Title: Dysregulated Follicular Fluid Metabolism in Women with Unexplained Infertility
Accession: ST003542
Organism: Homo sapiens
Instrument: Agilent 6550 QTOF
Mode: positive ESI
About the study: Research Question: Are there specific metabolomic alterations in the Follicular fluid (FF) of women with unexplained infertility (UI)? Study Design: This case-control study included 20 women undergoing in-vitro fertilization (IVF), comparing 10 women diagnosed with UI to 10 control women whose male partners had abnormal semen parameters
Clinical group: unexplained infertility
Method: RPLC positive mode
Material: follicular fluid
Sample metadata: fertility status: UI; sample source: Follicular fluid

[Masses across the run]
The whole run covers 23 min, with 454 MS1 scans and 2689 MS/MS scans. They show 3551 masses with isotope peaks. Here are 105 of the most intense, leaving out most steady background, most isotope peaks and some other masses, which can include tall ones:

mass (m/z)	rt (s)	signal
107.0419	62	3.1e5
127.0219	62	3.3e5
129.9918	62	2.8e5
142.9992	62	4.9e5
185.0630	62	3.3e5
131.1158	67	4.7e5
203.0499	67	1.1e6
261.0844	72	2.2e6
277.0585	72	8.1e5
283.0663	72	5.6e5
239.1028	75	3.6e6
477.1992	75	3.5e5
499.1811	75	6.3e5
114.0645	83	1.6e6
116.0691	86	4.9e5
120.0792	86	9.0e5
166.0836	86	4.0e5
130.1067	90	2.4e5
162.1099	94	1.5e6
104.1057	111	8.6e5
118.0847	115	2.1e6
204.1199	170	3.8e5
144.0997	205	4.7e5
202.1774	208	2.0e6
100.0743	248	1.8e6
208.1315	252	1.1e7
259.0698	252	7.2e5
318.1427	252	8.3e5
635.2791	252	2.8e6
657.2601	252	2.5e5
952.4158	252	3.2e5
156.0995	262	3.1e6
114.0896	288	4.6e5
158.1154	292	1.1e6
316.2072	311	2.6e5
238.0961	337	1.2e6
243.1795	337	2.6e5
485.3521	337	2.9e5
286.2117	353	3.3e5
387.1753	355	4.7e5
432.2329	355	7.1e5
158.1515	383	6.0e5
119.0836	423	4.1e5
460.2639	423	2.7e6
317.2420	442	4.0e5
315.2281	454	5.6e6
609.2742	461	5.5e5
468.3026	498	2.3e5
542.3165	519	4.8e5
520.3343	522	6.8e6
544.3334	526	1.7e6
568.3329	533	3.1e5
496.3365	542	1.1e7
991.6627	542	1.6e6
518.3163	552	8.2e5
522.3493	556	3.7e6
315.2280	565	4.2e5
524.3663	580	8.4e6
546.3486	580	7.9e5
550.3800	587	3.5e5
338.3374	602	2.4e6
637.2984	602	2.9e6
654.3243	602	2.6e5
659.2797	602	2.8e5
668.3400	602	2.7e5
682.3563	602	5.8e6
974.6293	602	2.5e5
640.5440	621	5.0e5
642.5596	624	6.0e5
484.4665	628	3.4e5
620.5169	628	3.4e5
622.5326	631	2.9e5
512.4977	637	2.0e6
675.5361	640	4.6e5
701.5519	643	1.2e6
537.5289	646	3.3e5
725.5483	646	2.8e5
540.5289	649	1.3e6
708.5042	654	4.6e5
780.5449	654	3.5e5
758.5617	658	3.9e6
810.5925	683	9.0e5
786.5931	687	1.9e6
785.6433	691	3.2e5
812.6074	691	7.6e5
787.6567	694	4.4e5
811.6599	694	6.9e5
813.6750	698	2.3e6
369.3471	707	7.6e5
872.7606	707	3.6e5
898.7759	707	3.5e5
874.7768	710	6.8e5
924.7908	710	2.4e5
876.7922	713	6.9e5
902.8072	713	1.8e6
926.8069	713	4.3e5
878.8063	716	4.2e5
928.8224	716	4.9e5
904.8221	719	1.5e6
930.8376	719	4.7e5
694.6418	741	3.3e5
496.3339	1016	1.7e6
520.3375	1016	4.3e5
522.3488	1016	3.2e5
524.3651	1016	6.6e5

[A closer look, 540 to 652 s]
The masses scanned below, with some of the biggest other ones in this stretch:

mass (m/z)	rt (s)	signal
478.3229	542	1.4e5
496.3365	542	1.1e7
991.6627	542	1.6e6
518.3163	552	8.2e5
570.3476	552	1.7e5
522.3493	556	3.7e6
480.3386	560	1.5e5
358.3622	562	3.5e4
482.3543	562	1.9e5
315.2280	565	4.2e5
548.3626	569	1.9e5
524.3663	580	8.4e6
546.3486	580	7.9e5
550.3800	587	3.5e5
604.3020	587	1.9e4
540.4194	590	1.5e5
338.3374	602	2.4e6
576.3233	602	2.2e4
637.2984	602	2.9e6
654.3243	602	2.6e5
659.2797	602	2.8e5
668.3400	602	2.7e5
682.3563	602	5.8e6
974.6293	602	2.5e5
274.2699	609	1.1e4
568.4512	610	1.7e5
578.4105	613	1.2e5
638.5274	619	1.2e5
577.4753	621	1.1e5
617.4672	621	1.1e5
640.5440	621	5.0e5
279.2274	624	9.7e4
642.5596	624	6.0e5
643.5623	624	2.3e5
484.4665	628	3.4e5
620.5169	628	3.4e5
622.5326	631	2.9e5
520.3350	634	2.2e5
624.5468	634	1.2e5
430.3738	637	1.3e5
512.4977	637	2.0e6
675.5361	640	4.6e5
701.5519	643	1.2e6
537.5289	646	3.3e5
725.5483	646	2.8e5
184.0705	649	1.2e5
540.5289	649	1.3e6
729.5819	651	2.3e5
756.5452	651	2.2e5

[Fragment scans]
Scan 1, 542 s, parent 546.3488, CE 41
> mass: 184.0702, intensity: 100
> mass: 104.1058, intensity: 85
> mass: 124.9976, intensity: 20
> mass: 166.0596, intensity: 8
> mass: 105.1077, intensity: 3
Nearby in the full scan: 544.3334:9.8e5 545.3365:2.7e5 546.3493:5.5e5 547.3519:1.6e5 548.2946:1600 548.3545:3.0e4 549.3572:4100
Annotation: Level 3: LPC 20:3 | C28H52NO7P | [M+H]+. The chain is known only by its carbons and double bonds.
Peaks: 104.1058 C5H14NO+

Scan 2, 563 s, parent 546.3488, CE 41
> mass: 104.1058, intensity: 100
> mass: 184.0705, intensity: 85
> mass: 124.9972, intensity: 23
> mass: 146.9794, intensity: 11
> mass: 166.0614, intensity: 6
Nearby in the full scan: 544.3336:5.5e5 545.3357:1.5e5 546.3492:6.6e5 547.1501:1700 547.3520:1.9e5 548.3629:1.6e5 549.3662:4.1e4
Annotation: Tentative composition C26H54NNaO7P+. (p = 0.72). Likely class: Glycerophospholipids.
Peaks: 104.1058 C5H14NO+

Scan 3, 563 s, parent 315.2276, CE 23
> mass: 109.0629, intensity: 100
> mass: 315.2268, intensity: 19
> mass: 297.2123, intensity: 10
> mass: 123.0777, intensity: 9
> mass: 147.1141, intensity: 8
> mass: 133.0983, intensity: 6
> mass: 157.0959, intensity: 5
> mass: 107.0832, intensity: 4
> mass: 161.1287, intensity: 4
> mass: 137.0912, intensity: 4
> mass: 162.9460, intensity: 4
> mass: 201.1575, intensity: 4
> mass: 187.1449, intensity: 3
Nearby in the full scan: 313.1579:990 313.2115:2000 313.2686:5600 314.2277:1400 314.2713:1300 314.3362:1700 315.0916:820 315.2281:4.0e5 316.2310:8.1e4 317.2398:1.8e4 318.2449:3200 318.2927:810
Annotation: Composition C21H31O2+; not identified further. A better scan would help confirm this. Much of the strong signal is not assigned to this ion.

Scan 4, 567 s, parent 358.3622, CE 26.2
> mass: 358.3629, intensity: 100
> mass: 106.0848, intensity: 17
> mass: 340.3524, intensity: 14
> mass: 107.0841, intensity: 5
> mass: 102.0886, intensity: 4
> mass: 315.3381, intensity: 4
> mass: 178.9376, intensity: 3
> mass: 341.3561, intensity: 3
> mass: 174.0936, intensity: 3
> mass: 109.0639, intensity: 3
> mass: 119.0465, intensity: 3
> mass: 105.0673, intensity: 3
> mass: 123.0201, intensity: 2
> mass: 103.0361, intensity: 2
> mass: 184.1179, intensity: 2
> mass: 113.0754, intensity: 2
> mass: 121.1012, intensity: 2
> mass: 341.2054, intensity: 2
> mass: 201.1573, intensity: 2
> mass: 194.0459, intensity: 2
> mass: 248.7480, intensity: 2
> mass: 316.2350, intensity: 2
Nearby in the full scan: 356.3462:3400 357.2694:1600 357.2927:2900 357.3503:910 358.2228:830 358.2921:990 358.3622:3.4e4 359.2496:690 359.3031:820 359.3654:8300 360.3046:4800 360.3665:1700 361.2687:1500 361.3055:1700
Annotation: Losses from the precursor: H2O to 340.3524. Low-mass fragments fit 107.0841 C8H11+, 106.0848 C4H12NO2+.

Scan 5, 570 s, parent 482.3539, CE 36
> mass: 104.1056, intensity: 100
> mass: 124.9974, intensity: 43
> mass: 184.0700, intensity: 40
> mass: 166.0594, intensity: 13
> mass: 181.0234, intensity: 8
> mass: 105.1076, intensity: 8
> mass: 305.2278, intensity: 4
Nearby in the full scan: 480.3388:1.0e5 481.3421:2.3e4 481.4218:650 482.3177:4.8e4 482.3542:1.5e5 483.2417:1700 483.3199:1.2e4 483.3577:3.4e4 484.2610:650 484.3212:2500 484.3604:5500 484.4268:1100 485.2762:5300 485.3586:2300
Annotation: A weak lead: LPC O-16:0, C24H52NO6P, [M+H]+. A better scan would help confirm this. (p = 0.62).
Peaks: 104.1056 C5H14NO+

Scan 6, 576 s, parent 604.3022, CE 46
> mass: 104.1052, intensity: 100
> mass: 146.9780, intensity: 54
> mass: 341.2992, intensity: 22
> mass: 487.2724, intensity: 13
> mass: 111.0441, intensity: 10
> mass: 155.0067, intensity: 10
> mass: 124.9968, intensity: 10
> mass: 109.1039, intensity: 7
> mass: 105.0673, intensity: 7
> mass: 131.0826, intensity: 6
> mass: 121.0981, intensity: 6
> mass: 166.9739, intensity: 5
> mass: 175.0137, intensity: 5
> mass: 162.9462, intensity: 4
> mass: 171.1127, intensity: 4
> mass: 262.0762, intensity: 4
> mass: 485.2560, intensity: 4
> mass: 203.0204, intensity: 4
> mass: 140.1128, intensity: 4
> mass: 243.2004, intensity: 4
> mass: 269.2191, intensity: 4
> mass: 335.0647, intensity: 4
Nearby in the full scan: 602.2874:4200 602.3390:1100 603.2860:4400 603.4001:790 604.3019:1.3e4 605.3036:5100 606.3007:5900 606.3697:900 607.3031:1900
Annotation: Low-mass fragments fit 111.0441 C6H7O2+, 104.1052 C5H14NO+.

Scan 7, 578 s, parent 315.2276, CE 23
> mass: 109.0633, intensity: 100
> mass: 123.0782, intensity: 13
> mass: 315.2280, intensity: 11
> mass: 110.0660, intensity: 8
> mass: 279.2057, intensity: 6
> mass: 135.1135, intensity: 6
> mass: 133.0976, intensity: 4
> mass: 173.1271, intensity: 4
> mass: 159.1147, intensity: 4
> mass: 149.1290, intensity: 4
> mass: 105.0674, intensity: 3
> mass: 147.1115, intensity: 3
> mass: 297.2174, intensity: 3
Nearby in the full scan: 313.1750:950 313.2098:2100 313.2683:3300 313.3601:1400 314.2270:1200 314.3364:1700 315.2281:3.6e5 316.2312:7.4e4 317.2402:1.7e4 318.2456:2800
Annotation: Tentatively progesterone, CC(=O)C1CCC2C3CCC4=CC(=O)CCC4(C)C3CCC12C or a related isomer (C21H30O2, [M+H]+). (p = 0.65). Likely class: Steroids and steroid derivatives. A better scan would help confirm this.
Peaks: 315.2280 precursor; 109.0633 C7H9O+
Candidates for C21H30O2 [M+H]+, with the chance of each: progesterone, CC(=O)C1CCC2C3CCC4=CC(=O)CCC4(C)C3CCC12C, p=43%; CC(=O)C1CCC2C1CCC1(C)C2CCC2=CC(=O)CCC21C, p=12%; C=C1CCC(O)CC1=CC=C1CCCC2(C)C(C(C)=O)CCC12, p=8%; CC(C)C12CCC3C(CCC4=CC(=O)CCC43C)C1CCC2=O, p=4%; CC(=O)C1CCC2C3CCC4=CCC(=O)CC4(C)C3CCC12C, p=3%; not listed, p=30%

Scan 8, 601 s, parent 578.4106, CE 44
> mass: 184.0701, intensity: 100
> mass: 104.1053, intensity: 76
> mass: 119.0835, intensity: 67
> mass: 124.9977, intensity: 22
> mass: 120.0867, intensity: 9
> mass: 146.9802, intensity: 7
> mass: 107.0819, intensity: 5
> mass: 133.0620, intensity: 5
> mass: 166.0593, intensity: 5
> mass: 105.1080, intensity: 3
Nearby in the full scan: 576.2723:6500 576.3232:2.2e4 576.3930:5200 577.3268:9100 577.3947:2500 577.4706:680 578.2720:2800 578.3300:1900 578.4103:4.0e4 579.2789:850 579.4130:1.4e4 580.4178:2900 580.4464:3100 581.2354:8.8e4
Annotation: Composition C30H61NO7P+; not identified further. A better scan would help confirm this.

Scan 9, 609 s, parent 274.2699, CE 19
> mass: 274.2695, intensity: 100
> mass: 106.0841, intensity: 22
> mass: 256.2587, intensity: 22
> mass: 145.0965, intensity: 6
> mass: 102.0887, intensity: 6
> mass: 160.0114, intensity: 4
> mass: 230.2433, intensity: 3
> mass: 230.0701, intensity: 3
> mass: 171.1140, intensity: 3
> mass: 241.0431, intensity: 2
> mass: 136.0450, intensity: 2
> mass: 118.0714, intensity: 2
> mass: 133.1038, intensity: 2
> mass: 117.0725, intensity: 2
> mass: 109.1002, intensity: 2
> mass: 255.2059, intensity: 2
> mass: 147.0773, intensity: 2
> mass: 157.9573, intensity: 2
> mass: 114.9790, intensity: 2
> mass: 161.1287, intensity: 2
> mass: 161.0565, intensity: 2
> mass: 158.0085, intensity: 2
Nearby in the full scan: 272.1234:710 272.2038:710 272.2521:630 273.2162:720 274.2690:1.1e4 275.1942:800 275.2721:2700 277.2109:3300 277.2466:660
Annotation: Losses from the precursor: H2O to 256.2587.

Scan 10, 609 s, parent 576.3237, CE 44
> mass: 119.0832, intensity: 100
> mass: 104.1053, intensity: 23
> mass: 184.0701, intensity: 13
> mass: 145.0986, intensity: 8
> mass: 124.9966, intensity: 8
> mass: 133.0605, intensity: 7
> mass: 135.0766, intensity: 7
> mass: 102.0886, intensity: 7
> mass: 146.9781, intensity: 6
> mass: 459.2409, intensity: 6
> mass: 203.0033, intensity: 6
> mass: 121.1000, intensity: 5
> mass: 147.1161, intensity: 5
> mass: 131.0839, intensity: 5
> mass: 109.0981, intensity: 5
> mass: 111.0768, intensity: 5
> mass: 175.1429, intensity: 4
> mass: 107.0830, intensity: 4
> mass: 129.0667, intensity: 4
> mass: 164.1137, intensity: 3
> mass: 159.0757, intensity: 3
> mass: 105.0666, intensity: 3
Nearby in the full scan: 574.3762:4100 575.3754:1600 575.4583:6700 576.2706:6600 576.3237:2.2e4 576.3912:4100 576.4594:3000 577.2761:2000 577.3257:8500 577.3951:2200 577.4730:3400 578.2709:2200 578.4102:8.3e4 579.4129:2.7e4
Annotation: Low-mass fragments fit 147.1161 C11H15+, 131.0839 C10H11+, 121.1000 C9H13+, 104.1053 C5H14NO+.

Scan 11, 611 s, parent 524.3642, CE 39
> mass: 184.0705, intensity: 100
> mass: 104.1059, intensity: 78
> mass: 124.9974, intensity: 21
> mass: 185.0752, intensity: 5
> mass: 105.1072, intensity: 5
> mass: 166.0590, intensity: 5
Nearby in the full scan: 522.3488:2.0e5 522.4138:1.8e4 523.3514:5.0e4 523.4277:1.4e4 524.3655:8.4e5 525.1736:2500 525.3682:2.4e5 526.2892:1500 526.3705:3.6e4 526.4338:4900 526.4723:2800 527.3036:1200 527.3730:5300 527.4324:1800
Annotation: Lipid: LPC 18:0 (C26H54NO7P, [M+H]+). The spectrum gives chain length, not branching or attachment site.
Peaks: 104.1059 C5H14NO+

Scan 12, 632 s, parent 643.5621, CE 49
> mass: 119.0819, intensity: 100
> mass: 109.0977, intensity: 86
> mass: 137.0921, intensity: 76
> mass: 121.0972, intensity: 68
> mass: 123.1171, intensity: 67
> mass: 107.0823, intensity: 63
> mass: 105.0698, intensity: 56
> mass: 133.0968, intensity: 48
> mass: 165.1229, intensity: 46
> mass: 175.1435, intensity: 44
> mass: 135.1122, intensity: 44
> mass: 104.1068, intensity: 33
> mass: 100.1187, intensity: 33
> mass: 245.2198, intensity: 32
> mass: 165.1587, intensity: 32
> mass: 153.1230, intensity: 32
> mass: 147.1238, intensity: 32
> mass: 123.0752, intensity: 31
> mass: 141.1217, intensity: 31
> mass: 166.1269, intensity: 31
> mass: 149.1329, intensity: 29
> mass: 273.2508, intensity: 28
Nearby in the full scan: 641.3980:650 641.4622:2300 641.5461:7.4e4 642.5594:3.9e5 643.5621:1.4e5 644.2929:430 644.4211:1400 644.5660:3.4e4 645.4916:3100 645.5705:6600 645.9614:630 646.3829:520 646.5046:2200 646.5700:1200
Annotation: Tentative composition C42H75O4+. A better scan would help confirm this. Much of the strong signal is not assigned to this ion.

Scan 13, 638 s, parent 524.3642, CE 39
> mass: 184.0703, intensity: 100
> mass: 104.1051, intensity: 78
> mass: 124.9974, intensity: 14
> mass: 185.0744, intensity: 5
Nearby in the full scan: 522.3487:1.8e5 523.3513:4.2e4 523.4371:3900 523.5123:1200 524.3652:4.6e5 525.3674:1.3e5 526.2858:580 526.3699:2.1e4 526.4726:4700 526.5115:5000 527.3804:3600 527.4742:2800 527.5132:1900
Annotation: Lipid: LPC 18:0 (C26H54NO7P, [M+H]+).
Peaks: 104.1051 C5H14NO+

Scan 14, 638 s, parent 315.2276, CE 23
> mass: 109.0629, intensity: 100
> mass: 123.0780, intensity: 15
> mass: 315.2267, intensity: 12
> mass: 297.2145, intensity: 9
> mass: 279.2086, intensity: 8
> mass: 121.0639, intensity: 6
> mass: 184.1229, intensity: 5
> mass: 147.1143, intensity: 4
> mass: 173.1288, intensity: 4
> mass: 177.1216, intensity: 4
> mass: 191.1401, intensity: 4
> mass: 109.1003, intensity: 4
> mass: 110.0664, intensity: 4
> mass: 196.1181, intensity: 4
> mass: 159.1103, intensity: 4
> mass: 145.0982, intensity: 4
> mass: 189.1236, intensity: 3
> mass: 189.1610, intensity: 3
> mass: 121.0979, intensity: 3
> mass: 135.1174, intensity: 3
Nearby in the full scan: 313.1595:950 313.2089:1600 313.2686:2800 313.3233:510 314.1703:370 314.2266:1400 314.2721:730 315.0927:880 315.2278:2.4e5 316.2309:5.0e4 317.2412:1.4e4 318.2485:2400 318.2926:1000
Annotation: Tentative composition C19H32NaO2+. A better scan would help confirm this.

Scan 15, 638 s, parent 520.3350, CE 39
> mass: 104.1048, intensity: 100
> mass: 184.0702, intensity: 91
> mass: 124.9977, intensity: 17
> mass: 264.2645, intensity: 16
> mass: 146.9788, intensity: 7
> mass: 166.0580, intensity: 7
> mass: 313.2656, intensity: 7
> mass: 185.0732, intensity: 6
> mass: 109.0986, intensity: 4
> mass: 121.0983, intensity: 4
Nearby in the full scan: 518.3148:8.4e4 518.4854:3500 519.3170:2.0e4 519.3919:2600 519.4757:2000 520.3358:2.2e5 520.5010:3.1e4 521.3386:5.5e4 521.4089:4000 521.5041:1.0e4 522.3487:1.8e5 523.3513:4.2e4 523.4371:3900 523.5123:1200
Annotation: Composition C26H51NO7P+; not identified further. A better scan would help confirm this. Much of the strong signal is not assigned to this ion.

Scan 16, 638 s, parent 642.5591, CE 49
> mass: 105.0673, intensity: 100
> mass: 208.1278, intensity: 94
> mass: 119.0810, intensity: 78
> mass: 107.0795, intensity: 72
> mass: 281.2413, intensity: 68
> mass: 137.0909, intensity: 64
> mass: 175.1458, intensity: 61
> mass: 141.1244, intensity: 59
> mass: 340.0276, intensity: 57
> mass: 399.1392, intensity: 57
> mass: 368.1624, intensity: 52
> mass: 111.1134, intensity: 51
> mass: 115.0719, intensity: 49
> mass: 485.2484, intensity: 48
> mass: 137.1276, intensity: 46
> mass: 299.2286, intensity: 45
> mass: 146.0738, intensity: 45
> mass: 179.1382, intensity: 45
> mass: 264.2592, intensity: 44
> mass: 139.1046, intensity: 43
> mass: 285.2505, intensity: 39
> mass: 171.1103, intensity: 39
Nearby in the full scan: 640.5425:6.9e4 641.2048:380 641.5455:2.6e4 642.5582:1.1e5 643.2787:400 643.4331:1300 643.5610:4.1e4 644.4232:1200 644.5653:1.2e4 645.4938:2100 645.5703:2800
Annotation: Tentative composition C38H76NO6+. A better scan would help confirm this. Much of the strong signal is not assigned to this ion.

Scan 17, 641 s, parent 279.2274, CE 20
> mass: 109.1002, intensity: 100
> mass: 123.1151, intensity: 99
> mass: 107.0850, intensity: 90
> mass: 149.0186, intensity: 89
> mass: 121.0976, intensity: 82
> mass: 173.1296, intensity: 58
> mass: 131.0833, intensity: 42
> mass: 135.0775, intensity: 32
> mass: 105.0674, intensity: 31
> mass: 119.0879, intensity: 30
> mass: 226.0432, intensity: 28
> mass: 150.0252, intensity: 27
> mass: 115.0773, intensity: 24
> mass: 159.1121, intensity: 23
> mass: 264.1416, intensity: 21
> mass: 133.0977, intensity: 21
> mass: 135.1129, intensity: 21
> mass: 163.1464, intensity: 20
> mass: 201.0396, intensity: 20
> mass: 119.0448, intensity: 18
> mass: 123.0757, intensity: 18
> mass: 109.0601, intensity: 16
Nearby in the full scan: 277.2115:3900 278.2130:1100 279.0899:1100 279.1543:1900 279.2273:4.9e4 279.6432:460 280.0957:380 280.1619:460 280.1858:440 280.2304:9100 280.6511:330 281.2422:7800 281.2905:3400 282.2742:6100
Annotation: No confident match or formula.

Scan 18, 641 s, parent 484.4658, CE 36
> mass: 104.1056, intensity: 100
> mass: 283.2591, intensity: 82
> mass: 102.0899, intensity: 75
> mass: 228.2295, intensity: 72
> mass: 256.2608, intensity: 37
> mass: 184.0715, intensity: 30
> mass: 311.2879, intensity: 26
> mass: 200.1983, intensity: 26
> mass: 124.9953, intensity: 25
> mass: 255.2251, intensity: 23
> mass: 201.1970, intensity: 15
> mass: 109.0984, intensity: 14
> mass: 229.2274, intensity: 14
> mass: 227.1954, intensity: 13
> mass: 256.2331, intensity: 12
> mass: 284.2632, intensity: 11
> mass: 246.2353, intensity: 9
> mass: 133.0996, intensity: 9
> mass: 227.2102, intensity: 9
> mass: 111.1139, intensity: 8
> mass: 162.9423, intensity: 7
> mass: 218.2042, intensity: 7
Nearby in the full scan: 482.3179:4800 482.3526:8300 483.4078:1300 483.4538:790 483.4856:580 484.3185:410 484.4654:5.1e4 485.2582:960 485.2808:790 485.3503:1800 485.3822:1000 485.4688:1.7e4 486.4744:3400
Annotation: Low-mass fragments fit 133.0996 C10H13+, 104.1056 C5H14NO+.

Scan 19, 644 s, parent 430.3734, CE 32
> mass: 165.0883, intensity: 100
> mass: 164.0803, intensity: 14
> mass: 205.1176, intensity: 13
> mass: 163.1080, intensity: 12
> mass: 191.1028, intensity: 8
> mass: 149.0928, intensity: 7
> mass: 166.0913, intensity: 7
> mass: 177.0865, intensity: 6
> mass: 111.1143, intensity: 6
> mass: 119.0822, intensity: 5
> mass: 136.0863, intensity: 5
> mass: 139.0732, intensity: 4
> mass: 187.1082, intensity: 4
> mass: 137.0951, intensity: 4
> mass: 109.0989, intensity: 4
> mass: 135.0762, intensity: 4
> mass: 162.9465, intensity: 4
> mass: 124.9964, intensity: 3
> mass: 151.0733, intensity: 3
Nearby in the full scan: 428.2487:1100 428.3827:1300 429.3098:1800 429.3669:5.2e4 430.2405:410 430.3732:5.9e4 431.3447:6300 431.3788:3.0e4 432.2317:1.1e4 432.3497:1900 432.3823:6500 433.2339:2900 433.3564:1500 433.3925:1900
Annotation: Composition C29H49O2+; not identified further. The selected precursor is its M+1 isotope peak.

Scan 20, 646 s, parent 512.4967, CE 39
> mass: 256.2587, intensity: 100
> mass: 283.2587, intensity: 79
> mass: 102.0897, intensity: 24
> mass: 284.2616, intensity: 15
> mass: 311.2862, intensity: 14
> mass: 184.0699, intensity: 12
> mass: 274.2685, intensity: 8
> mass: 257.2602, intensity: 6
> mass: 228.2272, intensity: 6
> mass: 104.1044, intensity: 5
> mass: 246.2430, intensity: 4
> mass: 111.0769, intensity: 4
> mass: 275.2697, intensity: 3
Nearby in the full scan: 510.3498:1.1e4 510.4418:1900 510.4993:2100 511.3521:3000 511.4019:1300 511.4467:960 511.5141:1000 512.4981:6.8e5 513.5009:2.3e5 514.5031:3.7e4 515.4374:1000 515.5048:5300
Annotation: Tentative composition C32H66NO3+. A better scan would help confirm this. Much of the strong signal is not assigned to this ion.

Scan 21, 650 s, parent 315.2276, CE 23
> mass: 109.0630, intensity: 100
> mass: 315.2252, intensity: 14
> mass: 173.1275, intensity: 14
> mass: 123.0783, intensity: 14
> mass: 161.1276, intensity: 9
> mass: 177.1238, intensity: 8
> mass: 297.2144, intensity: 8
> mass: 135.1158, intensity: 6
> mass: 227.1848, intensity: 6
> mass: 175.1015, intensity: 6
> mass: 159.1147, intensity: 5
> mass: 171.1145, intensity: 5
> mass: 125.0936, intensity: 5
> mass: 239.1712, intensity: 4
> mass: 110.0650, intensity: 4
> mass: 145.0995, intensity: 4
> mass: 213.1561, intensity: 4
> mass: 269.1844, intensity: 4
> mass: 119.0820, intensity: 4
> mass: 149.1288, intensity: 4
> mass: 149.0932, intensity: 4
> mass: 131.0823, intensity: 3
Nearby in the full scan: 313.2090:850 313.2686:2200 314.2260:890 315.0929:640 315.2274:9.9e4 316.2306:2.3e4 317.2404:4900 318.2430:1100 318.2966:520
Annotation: Composition C21H31O2+; not identified further. A better scan would help confirm this. (p = 0.97).
Peaks: 171.1145 C13H15+ (loss of C8H16O2); 159.1147 C12H15+ (loss of C9H16O2); 145.0995 C11H13+ (loss of C10H18O2); 135.1158 C10H15+ (loss of C11H16O2); 109.0630 C7H9O+

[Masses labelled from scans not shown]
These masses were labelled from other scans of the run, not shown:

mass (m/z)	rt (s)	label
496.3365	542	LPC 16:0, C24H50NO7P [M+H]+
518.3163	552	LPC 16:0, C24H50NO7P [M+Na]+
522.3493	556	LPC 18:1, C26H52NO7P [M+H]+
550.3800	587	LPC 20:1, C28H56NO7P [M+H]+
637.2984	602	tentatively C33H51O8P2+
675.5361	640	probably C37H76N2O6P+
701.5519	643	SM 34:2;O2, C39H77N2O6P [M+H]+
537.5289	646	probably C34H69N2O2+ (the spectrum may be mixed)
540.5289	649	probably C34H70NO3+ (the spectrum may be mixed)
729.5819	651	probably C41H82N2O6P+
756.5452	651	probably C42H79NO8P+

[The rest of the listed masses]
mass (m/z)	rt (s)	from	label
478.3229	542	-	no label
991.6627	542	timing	probably [2M+H]+ of the molecule that gives 496.3365 (LPC 16:0)
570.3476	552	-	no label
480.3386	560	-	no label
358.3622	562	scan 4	no label
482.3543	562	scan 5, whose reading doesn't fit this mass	likely an ethoxylated polymer, in a series with steps of C2H4O
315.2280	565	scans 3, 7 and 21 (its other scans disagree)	tentatively progesterone or an isomer, C21H30O2 [M+H]+
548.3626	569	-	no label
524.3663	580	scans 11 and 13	LPC 18:0, C26H54NO7P [M+H]+
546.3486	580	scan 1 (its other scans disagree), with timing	LPC 20:3, C28H52NO7P [M+H]+, though it may just be [M+Na]+ of the molecule that gives 524.3663 (LPC 18:0)
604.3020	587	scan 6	no label
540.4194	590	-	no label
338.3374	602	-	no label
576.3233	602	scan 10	no label
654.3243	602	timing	probably [M+NH4]+ of the molecule that gives 637.2984 (tentatively C33H50O8P2)
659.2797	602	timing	probably [M+Na]+ of the molecule that gives 637.2984 (tentatively C33H50O8P2)
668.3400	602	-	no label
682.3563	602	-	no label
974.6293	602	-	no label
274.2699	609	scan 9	no label
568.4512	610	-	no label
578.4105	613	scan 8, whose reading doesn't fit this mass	no label
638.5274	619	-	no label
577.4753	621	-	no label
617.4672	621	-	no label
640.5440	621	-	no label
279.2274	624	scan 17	no label
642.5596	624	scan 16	tentatively C38H76NO6+ (the spectrum may be mixed)
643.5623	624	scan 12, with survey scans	probably an isotope peak of 642.5596, and not the ion that its scan alone suggests
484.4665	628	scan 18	no label
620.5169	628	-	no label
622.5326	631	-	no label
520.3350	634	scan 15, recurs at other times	probably C26H51NO7P+ (the spectrum may be mixed) (perhaps background, or a peak's tail)
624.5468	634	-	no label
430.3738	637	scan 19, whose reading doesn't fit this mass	no label
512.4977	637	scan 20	tentatively C32H66NO3+ (the spectrum may be mixed)
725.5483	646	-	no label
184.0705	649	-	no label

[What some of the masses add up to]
- At 542 s, 2 masses probably come from one molecule, LPC 16:0 (C24H50NO7P): 496.3365 [M+H]+ and 991.6627 [2M+H]+.
- At 602 s, 3 masses probably come from one molecule, C33H50O8P2: 637.2984 [M+H]+, 659.2797 [M+Na]+ and 654.3243 [M+NH4]+.